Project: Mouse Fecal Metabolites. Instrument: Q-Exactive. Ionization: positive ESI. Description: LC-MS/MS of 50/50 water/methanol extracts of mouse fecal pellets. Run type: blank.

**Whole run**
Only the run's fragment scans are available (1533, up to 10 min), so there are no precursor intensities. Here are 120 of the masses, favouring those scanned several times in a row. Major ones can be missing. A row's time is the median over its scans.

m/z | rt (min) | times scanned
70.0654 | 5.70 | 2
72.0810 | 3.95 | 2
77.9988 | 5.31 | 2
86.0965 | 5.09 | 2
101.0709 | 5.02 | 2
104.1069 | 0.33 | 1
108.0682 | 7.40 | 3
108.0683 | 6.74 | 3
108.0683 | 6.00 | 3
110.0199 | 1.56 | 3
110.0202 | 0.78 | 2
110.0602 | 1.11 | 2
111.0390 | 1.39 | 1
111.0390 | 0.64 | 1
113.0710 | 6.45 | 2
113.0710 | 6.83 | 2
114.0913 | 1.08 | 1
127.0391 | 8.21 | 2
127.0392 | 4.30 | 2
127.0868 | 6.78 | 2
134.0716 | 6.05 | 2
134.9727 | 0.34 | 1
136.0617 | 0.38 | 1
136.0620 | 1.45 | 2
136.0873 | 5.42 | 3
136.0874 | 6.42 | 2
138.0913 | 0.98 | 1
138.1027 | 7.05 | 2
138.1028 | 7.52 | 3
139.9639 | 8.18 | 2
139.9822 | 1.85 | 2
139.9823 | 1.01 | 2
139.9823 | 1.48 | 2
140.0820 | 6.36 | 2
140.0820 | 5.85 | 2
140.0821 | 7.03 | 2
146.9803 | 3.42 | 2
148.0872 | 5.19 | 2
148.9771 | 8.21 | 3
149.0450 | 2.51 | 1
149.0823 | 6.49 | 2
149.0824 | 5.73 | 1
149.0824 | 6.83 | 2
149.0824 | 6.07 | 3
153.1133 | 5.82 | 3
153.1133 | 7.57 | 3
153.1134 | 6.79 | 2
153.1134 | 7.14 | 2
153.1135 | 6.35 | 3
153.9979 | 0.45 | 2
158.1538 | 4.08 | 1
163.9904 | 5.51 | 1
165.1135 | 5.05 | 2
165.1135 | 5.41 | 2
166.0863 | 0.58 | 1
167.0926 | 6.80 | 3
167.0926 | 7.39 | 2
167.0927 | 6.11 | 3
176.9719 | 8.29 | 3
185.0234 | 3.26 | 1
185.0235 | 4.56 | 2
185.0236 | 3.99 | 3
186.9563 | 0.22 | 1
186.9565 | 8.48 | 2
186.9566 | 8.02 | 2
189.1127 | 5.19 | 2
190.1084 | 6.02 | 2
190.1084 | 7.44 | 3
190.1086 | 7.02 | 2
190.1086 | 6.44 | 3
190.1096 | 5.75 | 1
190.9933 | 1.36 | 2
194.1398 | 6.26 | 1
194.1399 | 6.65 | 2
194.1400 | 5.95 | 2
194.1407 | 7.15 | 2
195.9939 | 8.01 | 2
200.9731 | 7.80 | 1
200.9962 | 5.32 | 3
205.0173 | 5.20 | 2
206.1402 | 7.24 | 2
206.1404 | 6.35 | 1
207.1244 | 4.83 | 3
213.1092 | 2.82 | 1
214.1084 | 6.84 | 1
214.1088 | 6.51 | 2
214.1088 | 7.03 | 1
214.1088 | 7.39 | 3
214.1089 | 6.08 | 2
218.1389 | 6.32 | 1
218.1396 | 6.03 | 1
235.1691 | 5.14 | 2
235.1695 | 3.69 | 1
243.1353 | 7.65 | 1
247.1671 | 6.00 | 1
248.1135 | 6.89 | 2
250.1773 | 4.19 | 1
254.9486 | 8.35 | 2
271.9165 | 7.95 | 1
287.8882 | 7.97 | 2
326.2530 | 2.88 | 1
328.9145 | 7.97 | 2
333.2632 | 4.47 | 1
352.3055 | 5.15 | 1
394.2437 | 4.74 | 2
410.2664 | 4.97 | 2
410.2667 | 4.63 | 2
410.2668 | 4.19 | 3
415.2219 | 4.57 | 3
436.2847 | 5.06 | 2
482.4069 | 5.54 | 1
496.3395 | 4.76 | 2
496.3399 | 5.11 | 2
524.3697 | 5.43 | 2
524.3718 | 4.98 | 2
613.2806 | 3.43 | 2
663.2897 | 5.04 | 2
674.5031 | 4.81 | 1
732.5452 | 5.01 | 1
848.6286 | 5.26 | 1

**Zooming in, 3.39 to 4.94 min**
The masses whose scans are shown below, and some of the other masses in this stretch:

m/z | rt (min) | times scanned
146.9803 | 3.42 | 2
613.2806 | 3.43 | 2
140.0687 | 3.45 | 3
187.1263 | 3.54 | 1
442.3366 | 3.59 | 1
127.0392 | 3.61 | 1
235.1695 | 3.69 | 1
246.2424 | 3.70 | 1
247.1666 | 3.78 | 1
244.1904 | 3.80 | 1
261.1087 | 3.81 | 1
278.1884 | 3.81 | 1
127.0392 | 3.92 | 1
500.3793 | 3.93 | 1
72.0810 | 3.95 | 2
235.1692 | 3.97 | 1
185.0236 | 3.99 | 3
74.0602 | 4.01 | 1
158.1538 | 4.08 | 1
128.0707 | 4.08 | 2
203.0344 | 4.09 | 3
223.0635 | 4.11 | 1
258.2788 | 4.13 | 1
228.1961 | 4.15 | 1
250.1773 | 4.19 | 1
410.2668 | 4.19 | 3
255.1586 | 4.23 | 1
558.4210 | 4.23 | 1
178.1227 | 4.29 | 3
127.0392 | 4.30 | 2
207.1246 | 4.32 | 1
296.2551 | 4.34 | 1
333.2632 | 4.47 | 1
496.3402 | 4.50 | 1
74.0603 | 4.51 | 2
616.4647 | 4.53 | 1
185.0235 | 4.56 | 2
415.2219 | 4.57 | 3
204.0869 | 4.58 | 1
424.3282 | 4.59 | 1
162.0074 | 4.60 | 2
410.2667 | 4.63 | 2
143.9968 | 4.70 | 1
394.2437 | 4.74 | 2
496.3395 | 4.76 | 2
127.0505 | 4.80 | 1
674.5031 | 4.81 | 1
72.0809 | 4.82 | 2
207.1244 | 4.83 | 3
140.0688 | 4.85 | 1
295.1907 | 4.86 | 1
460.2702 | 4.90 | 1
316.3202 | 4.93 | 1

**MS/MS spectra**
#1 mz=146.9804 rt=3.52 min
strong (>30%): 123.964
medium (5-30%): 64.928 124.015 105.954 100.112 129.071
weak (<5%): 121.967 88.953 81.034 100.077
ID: Reads as inorganic or metal-containing ion. Estimated probability 0.80.

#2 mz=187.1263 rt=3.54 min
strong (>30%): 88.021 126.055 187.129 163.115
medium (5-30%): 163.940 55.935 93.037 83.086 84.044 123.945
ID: Ion formula probably C9H19N2S+. Much of the strong signal is not assigned to this ion.

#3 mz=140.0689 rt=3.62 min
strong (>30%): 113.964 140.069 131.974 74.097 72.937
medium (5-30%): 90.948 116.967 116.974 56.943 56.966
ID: Ion formula probably C5H11NNaO2+. This spectrum alone may not be enough to confirm it. Much of the strong signal is not assigned to this ion.

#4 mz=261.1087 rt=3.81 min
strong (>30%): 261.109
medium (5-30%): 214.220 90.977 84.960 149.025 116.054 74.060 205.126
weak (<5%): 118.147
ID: Ion formula probably C13H18NaO4+. This scan alone may not settle the call.

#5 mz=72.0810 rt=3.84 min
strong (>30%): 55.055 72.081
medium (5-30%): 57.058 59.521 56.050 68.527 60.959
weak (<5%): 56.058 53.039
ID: Ion formula C4H10N+; adduct and structure open. Estimated probability 1.00.
Fragment ions:
- 72.081: C4H10N+ (precursor)
- 56.050: C3H6N+ (CH4 lost)
- 55.055: C4H7+ (NH3 lost)

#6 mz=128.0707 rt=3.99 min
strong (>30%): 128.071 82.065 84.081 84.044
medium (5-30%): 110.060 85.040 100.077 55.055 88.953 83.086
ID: Likely formula C6H9NO2 ([M+H]+, ion C6H10NO2+). Estimated probability 0.79.
Fragment ions:
- 128.071: C6H10NO2+ (precursor)
- 110.060: C6H8NO+ (H2O lost)
- 100.077: C5H10NO+ (CO lost)
- 84.081: C5H10N+ (CO2 lost)
- 84.044: C4H6NO+ (C2H4O lost)
- 82.065: C5H8N+ (CH2O2 lost)
- 55.055: C4H7+ (C2H3NO2 lost)
Chance of each structure for C6H11NO3 [M+H-H2O]+:
- Allysine, NC(CCCC=O)C(=O)O: 10%
- 5-oxo-norleucine, CC(=O)CCC(N)C(=O)O: 5%
- something else: 85%

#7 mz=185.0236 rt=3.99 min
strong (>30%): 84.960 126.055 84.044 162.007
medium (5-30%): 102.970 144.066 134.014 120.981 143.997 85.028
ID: Not annotated.

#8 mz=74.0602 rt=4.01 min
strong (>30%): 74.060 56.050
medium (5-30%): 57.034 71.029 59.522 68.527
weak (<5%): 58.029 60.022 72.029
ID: Likely formula C3H7NO ([M+H]+, ion C3H8NO+). Estimated probability 0.99.
Fragment ions:
- 74.060: C3H8NO+ (precursor)
- 58.029: C2H4NO+ (CH4 lost)
- 57.034: C3H5O+ (NH3 lost)
- 56.050: C3H6N+ (H2O lost)
Chance of each structure for C3H7NO [M+H]+:
- Aminoacetone, CC(=O)CN: 27%
- Propanamide, CCC(N)=O: 4%
- 3-Aminopropanal, NCCC=O: 3%
- something else: 66%

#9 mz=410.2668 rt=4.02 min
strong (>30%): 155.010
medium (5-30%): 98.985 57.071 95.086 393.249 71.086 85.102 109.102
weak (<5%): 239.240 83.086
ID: [M+NH4]+ of C19H37O6P; a weak lead is CPA(16:0/0:0), CCCCCCCCCCCCCCCC(=O)OCC1COP(=O)(O)O1 or something close to it. Estimated probability 0.69. Likely class: Glycerophospholipids.
Fragment ions:
- 155.010: C3H8O5P+
- 109.102: C8H13+
- 98.985: H4O4P+
- 95.086: C7H11+
- 85.102: C6H13+
- 83.086: C6H11+
- 71.086: C5H11+
- 57.071: C4H9+

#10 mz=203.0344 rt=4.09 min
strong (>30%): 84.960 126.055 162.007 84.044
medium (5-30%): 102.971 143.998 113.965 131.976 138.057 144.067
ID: Reads as calcium adduct ion (CaC6H10N3ONa+). Estimated probability 0.55.

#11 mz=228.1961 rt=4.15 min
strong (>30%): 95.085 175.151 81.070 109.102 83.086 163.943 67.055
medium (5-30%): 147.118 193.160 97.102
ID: Likely formula C13H25NO2 ([M+H]+, ion C13H26NO2+). Estimated probability 0.72.
Fragment ions:
- 147.118: C11H15+
- 97.102: C7H13+
- 95.085: C7H11+
- 83.086: C6H11+
- 81.070: C6H9+
- 67.055: C5H7+

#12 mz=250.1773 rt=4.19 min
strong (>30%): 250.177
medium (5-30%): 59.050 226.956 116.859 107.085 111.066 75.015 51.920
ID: Appears at about the same time as scan 11, and together they fit one molecule, C13H25NO2, as [M+H]+ there and [M+Na]+ here. So this ion is probably C13H25NNaO2+.

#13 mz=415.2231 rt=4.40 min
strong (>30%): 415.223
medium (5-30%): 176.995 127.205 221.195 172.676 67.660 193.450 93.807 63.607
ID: Ion formula probably C19H37NaO6P+. This scan alone may not settle the call.

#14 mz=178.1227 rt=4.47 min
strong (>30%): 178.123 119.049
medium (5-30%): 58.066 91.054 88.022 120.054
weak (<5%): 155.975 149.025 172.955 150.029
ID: Likely formula C11H16NO ([M]+, ion C11H16NO+). This scan alone may not settle the call. Estimated probability 0.84.
Fragment ions:
- 178.123: C11H16NO+ (precursor)
- 119.049: C8H7O+ (C3H9N lost)
- 91.054: C7H7+ (C4H9NO lost)
- 58.066: C3H8N+
Chance of each structure for C11H16NO [M]+:
- (2-formylphenyl)methyl-trimethylazanium, C[N+](C)(C)Cc1ccccc1C=O: 29%
- (3-formylphenyl)methyl-trimethylazanium, C[N+](C)(C)Cc1cccc(C=O)c1: 23%
- trimethyl(phenacyl)azanium, C[N+](C)(C)CC(=O)c1ccccc1: 8%
- something else: 40%

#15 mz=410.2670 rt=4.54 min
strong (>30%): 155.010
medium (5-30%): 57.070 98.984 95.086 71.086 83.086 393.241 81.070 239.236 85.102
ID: Likely CPA(16:0/0:0), CCCCCCCCCCCCCCCC(=O)OCC1COP(=O)(O)O1 or a close isomer (C19H37O6P, [M+NH4]+). Estimated probability 0.70. Likely class: Glycerophospholipids.
Fragment ions:
- 393.241: C19H38O6P+ (NH3 lost)
- 239.236: C16H31O+
- 155.010: C3H8O5P+
- 98.984: H4O4P+
- 95.086: C7H11+
- 85.102: C6H13+
- 83.086: C6H11+
- 81.070: C6H9+
- 71.086: C5H11+
- 57.070: C4H9+

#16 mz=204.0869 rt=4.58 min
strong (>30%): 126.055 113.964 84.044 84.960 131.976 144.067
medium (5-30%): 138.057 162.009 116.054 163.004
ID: [M+H-H2O]+ of C8H15NO6; a weak lead is N-acetylglucosamine, CC(=O)NC1C(O)OC(CO)C(O)C1O or something close to it. Much of the strong signal is not assigned to this ion.

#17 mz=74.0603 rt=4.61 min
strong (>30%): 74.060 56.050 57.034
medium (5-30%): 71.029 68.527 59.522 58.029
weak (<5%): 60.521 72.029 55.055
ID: Likely formula C3H7NO ([M+H]+, ion C3H8NO+). Estimated probability 0.98.
Fragment ions:
- 74.060: C3H8NO+ (precursor)
- 58.029: C2H4NO+ (CH4 lost)
- 57.034: C3H5O+ (NH3 lost)
- 56.050: C3H6N+ (H2O lost)
Chance of each structure for C3H7NO [M+H]+:
- Aminoacetone, CC(=O)CN: 26%
- Propanamide, CCC(N)=O: 4%
- 3-Aminopropanal, NCCC=O: 3%
- something else: 67%

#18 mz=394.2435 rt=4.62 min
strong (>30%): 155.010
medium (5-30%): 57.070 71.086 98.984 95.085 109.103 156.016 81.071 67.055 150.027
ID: By mass alone: 95.085 C7H11+, 81.071 C6H9+, 71.086 C5H11+, 67.055 C5H7+, 57.070 C4H9+.

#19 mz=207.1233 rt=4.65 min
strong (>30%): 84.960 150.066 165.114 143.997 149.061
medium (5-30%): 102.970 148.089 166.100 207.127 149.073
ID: Ion formula probably C10H15N4O+. This spectrum alone may not be enough to confirm it. Much of the strong signal is not assigned to this ion.

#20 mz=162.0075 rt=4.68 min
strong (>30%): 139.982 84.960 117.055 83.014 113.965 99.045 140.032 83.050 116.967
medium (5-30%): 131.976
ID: Reads as inorganic or metal-containing ion. This scan alone may not settle the call. Estimated probability 0.78.

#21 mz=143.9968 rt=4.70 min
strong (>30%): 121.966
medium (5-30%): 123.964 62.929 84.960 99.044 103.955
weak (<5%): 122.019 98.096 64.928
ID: Reads as inorganic or metal-containing ion. Estimated probability 0.80.

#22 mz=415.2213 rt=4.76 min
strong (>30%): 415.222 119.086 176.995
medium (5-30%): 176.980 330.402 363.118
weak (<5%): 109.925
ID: This mass peaks at the same time as that of scan 15, and the two masses fit one molecule, C19H37O6P, as [M+NH4]+ there and [M+Na]+ here. Likely CPA(16:0/0:0), CCCCCCCCCCCCCCCC(=O)OCC1COP(=O)(O)O1 or a close isomer (C19H37O6P, [M+Na]+). This scan alone may not settle the call. Estimated probability 0.70.
Fragment ions:
- 415.222: C19H37NaO6P+ (precursor)
- 119.086: C9H11+

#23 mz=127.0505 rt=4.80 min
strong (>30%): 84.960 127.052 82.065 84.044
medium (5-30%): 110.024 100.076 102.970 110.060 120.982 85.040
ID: Mass differences fit NH3 to 110.024, C2H2O to 85.040, HNCO to 84.044. By mass alone: 110.024 C5H4NO2+, 85.040 C3H5N2O+, 84.044 C4H6NO+. Possible markers: 84.044 (glutamate or glutamine fragment).

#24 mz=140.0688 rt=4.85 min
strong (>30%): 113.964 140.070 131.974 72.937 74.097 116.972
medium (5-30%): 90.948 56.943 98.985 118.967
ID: Reads as inorganic or metal-containing ion. This scan alone may not settle the call. Estimated probability 0.77.

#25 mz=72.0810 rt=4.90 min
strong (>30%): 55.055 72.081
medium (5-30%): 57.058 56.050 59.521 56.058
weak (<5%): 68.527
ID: Likely formula C4H9N ([M+H]+, ion C4H10N+). Estimated probability 0.87.
Fragment ions:
- 72.081: C4H10N+ (precursor)
- 56.050: C3H6N+ (CH4 lost)
- 55.055: C4H7+ (NH3 lost)

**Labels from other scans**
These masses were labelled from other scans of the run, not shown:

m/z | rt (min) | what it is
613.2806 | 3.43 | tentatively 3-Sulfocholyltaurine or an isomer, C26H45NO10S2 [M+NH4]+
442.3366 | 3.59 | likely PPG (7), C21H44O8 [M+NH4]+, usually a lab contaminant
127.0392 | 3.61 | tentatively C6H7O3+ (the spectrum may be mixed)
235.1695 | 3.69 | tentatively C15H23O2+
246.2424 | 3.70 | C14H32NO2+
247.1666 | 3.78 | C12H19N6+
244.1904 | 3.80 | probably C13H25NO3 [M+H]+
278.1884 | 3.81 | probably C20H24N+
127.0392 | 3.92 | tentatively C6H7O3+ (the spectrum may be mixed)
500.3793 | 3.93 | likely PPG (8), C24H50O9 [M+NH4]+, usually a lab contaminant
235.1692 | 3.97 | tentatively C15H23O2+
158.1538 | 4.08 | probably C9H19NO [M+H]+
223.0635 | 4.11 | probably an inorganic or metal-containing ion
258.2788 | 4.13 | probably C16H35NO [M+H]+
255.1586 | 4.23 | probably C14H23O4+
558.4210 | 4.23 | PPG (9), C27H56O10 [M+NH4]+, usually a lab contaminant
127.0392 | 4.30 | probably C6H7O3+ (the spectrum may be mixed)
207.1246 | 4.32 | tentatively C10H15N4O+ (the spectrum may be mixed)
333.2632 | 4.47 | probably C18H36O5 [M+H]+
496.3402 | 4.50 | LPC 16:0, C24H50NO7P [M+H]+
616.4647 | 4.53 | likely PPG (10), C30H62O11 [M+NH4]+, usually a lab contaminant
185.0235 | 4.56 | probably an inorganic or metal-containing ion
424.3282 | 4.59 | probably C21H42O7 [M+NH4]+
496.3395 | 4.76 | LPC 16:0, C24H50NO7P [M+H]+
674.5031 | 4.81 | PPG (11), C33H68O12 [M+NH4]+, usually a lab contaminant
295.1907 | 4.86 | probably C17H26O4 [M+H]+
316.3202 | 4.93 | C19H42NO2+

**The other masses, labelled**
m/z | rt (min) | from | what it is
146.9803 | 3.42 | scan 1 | probably an inorganic or metal-containing ion
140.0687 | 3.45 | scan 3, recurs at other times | tentatively C5H11NNaO2+ (the spectrum may be mixed) (perhaps background, or a peak's tail)
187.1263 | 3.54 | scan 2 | tentatively C9H19N2S+ (the spectrum may be mixed)
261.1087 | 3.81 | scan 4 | tentatively C13H18NaO4+
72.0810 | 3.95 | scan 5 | C4H10N+
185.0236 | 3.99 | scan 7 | unknown
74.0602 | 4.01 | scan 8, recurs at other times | probably C3H7NO [M+H]+ (perhaps background, or a peak's tail)
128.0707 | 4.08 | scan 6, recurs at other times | probably C6H9NO2 [M+H]+ (perhaps background, or a peak's tail)
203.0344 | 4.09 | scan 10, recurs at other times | probably a calcium adduct ion (perhaps background, or a peak's tail)
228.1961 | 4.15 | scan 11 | probably C13H25NO2 [M+H]+
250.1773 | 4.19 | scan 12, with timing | probably [M+Na]+ of the molecule that gives 228.1961 (C13H25NO2)
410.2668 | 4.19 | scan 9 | tentatively CPA(16:0/0:0) or an isomer, C19H37O6P [M+NH4]+
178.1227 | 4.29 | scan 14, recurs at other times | probably C11H16NO [M]+ (perhaps background, or a peak's tail)
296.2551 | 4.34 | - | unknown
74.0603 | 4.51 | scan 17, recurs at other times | probably C3H7NO [M+H]+ (perhaps background, or a peak's tail)
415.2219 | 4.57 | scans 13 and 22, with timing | probably [M+Na]+ of the molecule that gives 410.2667 (likely CPA(16:0/0:0) or an isomer)
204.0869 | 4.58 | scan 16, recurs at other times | tentatively N-acetylglucosamine or an isomer, C8H15NO6 [M+H-H2O]+ (the spectrum may be mixed) (perhaps background, or a peak's tail)
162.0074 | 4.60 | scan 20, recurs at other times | probably an inorganic or metal-containing ion (perhaps background, or a peak's tail)
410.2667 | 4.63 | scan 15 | likely CPA(16:0/0:0) or an isomer, C19H37O6P [M+NH4]+
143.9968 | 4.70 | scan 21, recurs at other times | probably an inorganic or metal-containing ion (perhaps background, or a peak's tail)
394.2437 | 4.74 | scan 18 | unknown
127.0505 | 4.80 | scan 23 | unknown
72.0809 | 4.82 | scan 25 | probably C4H9N [M+H]+
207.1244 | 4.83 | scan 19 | tentatively C10H15N4O+ (the spectrum may be mixed)
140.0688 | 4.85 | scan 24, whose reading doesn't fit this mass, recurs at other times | unknown (perhaps background, or a peak's tail)
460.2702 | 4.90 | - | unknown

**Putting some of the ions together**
- At 4.15 min, 2 masses probably come from one molecule, C13H25NO2: 228.1961 [M+H]+ and 250.1773 [M+Na]+.
- At 4.63 min, 2 masses probably come from one molecule, likely CPA(16:0/0:0) or an isomer (C19H37O6P): 410.2667 [M+NH4]+ and 415.2219 [M+Na]+.